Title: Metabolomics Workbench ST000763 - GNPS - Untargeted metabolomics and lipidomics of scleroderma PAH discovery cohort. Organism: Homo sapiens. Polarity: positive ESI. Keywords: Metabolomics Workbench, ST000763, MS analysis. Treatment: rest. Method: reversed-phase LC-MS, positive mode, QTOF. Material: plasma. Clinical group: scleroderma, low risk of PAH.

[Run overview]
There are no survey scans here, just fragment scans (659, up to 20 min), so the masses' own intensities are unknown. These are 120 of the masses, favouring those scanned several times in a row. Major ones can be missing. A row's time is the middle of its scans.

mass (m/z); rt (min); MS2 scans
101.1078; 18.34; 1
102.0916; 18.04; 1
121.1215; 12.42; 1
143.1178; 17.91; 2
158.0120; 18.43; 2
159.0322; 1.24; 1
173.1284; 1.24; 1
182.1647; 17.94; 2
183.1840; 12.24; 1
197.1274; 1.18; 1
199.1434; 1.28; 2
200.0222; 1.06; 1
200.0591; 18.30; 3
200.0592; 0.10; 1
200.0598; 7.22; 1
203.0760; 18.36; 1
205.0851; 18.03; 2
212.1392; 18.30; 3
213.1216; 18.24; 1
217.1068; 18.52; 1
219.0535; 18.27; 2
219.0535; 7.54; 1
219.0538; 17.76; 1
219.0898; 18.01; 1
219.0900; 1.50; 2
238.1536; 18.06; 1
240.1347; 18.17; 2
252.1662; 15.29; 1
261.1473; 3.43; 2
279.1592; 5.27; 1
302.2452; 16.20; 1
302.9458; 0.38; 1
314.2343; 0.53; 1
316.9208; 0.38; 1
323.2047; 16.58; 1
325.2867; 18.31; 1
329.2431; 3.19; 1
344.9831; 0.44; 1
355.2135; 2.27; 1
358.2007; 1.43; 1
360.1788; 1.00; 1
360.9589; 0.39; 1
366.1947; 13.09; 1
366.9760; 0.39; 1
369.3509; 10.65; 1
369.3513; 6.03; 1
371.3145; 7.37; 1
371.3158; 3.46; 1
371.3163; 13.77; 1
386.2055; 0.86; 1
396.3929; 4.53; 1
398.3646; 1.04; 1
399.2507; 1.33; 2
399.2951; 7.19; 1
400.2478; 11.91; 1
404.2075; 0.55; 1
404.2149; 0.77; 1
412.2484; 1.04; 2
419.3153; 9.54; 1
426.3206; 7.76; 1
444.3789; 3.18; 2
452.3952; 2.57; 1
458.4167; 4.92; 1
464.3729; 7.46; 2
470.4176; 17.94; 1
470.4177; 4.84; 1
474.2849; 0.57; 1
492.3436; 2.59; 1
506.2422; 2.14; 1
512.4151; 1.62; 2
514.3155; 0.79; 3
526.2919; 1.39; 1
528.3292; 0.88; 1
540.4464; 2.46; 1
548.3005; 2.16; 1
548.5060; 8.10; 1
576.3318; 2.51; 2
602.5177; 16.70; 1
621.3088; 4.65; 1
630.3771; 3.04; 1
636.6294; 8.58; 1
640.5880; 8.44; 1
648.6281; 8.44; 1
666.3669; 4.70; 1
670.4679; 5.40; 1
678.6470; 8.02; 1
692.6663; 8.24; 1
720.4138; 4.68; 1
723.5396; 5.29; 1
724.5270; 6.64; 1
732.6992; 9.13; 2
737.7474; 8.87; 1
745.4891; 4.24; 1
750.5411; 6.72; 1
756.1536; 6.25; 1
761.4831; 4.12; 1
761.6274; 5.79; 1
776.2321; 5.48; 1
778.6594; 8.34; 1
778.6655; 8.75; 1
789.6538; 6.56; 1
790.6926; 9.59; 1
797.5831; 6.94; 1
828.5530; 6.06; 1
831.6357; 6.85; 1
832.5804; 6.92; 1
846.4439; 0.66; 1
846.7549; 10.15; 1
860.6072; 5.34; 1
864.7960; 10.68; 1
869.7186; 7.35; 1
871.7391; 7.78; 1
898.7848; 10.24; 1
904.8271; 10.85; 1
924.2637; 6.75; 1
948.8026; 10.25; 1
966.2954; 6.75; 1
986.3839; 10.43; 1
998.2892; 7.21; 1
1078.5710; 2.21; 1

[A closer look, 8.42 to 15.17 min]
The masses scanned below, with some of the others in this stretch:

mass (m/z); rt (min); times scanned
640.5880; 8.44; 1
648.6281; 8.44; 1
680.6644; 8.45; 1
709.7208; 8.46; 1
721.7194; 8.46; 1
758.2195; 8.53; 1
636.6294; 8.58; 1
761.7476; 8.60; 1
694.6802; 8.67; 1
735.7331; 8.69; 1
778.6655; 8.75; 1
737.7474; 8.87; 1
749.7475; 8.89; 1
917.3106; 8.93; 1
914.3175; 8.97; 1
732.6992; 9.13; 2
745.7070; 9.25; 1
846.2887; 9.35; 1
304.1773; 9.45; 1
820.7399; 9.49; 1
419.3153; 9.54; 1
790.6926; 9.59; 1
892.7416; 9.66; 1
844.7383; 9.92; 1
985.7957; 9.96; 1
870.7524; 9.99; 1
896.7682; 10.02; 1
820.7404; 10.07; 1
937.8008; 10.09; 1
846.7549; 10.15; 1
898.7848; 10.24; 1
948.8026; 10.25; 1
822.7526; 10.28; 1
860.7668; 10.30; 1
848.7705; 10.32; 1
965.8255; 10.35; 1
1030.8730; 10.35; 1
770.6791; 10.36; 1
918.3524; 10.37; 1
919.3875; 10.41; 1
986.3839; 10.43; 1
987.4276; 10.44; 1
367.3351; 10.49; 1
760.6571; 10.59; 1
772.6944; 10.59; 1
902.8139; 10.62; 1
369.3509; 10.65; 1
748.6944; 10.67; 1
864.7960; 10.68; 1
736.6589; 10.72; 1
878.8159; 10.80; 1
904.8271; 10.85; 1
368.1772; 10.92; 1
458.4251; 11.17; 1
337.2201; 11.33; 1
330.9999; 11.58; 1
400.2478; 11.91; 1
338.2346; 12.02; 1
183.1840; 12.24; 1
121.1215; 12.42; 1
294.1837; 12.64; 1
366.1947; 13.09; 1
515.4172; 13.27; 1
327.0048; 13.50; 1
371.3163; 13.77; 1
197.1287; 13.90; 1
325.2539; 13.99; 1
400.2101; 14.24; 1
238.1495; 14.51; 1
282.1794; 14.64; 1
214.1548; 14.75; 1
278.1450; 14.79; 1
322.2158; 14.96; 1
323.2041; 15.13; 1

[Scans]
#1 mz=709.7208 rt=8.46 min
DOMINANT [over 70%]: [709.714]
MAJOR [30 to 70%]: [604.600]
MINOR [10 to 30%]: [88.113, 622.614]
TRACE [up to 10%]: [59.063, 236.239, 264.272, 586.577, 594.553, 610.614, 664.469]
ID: Small ions: 88.113 C5H14N+. Ranked ion formulas (unconfirmed): C45H93N2O3+ 0.11.

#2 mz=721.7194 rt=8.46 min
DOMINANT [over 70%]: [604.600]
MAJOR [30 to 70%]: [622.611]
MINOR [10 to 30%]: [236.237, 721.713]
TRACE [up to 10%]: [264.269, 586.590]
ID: Ranked ion formulas (unconfirmed): C46H93N2O3+ 0.34.

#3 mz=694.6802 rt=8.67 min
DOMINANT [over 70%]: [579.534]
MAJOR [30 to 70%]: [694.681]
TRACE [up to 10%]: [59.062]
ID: Likely inorganic or metal-containing ion.

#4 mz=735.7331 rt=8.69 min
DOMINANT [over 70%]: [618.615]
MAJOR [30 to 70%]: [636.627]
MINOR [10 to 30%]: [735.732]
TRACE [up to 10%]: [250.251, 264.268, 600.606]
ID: A weak lead: Cer 47:2;O2, C47H91NO3, [M+NH4]+.
Peak assignments:
735.732 C47H95N2O3+ (precursor)
636.627 C41H82NO3+ (C6H13N lost)
618.615 C41H80NO2+
264.268 C18H34N+
250.251 C17H32N+

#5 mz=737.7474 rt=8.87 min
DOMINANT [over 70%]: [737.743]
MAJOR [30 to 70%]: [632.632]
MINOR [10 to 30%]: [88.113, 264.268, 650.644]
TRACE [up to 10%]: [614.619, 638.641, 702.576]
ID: Small ions: 88.113 C5H14N+. Ranked ion formulas (unconfirmed): C47H97N2O3+ 0.22.

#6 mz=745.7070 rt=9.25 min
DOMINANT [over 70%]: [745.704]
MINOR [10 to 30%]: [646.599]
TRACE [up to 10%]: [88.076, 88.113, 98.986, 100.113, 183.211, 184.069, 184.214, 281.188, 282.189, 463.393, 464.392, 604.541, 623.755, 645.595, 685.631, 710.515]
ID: Small ions: 100.113 C6H14N+, 88.113 C5H14N+, 88.076 C4H10NO+.

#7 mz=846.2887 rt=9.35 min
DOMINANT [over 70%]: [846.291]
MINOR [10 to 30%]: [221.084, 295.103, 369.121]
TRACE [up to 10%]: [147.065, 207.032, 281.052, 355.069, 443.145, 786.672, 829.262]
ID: Likely siloxane background ion.

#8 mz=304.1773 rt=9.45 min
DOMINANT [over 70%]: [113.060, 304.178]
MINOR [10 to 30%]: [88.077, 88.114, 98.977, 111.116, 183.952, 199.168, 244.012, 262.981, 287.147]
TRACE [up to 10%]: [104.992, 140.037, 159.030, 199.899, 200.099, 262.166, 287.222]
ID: Small ions: 111.116 C8H15+. Ranked ion formulas (unconfirmed): C14H26NO6+ 0.24.

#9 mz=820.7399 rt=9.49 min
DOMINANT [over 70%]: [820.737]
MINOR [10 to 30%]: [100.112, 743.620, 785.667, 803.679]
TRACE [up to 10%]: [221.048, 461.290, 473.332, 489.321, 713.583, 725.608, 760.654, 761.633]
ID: Ion formula probably C51H98NO6+. A better scan would help confirm this.

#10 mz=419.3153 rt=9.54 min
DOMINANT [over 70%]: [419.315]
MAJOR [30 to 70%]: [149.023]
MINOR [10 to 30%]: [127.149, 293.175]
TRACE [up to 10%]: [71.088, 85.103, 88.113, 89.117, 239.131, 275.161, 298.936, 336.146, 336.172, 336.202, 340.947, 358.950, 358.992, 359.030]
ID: C26H43O4+; most likely C26H42O4 as [M+H]+. No structure assigned. Class: Benzene and substituted derivatives.
Peak assignments:
419.315 C26H43O4+ (precursor)
293.175 C17H25O4+
149.023 C8H5O3+
127.149 C9H19+

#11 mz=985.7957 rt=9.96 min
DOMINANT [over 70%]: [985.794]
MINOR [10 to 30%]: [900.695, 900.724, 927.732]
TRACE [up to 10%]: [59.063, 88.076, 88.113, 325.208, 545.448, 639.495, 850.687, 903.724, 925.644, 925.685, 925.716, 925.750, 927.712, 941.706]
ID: Ion formula probably C63H105N2O6+. This ion alone may not settle the call.
Peak assignments:
985.794 C63H105N2O6+ (precursor)
927.732 C60H97NO6+•
927.712 C59H95N2O6+ (C4H10 lost)
925.750 C61H99NO5+•
925.716 C60H95NO6+•
900.724 C62H94NO3+
900.695 C57H92N2O6+•
850.687 C54H92NO6+
639.495 C41H67O5+
88.113 C5H14N+
88.076 C4H10NO+

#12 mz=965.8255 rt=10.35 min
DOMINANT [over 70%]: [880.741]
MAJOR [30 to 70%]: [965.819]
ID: Ion formula probably C61H109N2O6+. This ion alone may not settle the call.
Peak assignments:
965.819 C61H109N2O6+ (precursor)
880.741 C56H98NO6+ (C5H11N lost)

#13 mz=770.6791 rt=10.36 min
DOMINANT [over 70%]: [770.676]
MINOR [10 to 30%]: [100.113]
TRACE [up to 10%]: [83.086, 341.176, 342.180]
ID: Small ions: 100.113 C6H14N+, 83.086 C6H11+.

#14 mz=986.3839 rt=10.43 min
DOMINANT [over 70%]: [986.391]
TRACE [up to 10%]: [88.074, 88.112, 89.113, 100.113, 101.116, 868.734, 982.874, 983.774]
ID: Small ions: 100.113 C6H14N+, 88.112 C5H14N+.

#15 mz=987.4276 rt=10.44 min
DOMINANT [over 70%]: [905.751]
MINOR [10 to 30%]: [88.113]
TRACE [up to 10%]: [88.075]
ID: Small ions: 88.113 C5H14N+, 88.075 C4H10NO+.

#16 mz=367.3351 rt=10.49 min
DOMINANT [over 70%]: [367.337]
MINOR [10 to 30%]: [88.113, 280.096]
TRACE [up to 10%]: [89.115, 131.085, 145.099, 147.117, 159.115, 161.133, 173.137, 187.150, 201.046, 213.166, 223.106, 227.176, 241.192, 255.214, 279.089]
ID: Ion formula probably C27H43+. A better scan would help confirm this.

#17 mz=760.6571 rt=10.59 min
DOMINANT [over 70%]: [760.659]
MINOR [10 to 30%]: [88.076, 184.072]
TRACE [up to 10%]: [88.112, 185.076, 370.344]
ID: Small ions: 88.112 C5H14N+, 88.076 C4H10NO+.

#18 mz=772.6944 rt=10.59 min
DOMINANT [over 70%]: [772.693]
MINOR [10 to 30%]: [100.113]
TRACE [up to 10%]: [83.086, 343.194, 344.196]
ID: Ion formula probably C51H91NNaO2+. This ion alone may not settle the call.
Peak assignments:
772.693 C51H91NNaO2+ (precursor)
100.113 C6H14N+
83.086 C6H11+

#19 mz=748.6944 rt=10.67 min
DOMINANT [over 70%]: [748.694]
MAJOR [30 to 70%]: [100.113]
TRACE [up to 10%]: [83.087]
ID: Ion formula probably C51H90NO2+.

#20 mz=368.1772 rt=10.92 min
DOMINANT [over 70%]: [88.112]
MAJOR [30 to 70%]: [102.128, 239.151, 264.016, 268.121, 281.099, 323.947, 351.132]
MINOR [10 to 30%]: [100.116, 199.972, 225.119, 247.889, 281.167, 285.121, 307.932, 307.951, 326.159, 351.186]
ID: Small ions: 102.128 C6H16N+, 88.112 C5H14N+.

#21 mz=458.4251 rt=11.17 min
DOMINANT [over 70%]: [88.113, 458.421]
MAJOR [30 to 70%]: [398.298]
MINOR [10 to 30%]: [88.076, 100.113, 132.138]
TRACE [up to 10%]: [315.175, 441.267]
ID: Small ions: 132.138 C7H18NO+, 100.113 C6H14N+, 88.113 C5H14N+, 88.076 C4H10NO+.

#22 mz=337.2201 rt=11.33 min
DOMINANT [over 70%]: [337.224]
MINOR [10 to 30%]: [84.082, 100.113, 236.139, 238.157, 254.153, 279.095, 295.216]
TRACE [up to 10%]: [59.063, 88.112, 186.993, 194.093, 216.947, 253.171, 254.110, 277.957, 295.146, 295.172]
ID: Losses from the precursor: C3H6 to 295.172. Small ions: 100.113 C6H14N+, 88.112 C5H14N+, 84.082 C5H10N+. Possible markers: 84.082 (lysine or pipecolate immonium).

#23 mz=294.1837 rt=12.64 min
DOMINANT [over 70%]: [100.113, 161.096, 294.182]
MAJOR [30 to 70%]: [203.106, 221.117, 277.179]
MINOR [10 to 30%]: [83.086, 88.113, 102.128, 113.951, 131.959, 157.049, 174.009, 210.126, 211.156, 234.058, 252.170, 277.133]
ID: Small ions: 102.128 C6H16N+, 100.113 C6H14N+, 88.113 C5H14N+, 83.086 C6H11+.

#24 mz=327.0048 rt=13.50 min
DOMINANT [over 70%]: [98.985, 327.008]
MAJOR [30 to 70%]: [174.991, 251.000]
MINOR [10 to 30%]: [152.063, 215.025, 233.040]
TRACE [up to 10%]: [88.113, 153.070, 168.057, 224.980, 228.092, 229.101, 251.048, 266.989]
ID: Ion formula probably C9H19Cl3O4P+.

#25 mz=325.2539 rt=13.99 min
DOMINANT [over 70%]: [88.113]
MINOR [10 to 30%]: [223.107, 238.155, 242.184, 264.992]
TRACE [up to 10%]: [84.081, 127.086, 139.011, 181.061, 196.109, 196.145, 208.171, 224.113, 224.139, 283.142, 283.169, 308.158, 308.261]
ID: Small ions: 88.113 C5H14N+, 84.081 C5H10N+.

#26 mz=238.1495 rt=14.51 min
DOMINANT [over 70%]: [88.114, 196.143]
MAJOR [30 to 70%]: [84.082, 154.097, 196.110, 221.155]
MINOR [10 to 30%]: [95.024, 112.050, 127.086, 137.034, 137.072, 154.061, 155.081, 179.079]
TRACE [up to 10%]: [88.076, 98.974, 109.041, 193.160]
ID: Small ions: 88.076 C4H10NO+.

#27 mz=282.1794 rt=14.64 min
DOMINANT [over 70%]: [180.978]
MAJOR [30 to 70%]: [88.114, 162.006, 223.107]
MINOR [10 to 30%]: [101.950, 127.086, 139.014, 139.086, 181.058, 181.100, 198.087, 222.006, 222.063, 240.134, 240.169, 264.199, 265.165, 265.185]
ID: Losses from the precursor: C2H2O to 240.169, C3H9N to 223.107.

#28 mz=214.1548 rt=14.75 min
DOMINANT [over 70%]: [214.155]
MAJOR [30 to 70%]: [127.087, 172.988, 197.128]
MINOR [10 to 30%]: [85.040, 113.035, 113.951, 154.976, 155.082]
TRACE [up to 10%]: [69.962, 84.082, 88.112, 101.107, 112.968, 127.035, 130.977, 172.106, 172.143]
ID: C10H20N3O2+; most likely C10H19N3O2 as [M+H]+. No structure assigned.
Peak assignments:
214.155 C10H20N3O2+ (precursor)
197.128 C10H17N2O2+ (NH3 lost)
172.143 C8H18N3O+ (C2H2O lost)
155.082 C7H11N2O2+ (C3H9N lost)
127.087 C6H11N2O+ (C4H9NO lost)
113.035 C4H5N2O2+
101.107 C5H13N2+
88.112 C5H14N+
85.040 C3H5N2O+
84.082 C5H10N+

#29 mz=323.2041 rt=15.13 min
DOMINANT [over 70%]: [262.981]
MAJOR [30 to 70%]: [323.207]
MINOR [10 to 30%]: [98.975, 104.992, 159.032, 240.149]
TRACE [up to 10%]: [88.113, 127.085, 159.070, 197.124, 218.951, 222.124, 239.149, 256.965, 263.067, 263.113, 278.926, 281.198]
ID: Small ions: 88.113 C5H14N+.

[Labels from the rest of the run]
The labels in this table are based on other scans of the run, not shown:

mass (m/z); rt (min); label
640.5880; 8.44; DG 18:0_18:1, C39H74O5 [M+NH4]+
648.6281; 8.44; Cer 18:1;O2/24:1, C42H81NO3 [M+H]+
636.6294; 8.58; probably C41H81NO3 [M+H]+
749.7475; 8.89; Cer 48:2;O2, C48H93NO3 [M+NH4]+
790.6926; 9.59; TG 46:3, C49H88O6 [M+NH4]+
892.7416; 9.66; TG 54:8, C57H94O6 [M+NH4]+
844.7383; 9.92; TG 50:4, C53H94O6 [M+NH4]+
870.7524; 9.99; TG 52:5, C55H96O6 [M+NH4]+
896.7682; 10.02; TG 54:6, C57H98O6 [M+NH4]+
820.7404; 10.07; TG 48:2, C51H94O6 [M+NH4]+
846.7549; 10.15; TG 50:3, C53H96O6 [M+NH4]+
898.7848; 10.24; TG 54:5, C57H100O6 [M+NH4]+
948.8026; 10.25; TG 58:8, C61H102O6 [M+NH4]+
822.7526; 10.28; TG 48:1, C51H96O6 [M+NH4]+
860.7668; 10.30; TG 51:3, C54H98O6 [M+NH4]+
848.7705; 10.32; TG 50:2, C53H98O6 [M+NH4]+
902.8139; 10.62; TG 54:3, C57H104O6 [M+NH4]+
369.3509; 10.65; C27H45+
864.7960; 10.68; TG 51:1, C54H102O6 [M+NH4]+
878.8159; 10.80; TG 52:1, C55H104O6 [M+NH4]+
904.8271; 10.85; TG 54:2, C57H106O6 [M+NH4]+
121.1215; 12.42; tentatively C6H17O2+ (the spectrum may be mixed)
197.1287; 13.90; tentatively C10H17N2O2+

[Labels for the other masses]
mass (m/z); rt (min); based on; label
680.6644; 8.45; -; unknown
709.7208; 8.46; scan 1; unknown
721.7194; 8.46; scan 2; unknown
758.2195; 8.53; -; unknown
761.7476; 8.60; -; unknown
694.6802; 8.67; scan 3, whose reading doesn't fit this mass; unknown
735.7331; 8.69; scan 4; tentatively Cer 47:2;O2, C47H91NO3 [M+NH4]+
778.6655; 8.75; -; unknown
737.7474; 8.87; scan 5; unknown
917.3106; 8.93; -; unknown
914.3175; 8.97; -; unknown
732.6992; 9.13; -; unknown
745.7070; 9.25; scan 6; unknown
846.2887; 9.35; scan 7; probably a siloxane background ion
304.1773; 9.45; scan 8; unknown
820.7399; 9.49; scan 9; tentatively C51H98NO6+
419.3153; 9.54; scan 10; probably C26H42O4 [M+H]+
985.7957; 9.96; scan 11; tentatively C63H105N2O6+
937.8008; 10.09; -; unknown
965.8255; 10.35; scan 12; tentatively C61H109N2O6+
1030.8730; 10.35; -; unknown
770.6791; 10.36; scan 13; unknown
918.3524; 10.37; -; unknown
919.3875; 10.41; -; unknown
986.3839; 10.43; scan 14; unknown
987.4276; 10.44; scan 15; unknown
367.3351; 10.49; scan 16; tentatively C27H43+
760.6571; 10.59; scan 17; unknown
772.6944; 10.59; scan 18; tentatively C51H91NNaO2+
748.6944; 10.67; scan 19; tentatively C51H90NO2+
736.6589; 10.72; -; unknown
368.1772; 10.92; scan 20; unknown
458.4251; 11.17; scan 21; unknown
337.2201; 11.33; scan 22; unknown
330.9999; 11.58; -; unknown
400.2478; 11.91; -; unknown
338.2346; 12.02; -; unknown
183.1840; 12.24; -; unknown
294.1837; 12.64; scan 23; unknown
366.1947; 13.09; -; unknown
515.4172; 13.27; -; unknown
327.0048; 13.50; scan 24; tentatively C9H19Cl3O4P+
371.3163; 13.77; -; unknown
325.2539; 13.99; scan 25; unknown
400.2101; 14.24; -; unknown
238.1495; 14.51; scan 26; unknown
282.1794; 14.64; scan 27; unknown
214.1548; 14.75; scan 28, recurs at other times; probably C10H19N3O2 [M+H]+ (perhaps background, or a peak's tail)
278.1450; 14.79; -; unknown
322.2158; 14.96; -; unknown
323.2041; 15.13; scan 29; unknown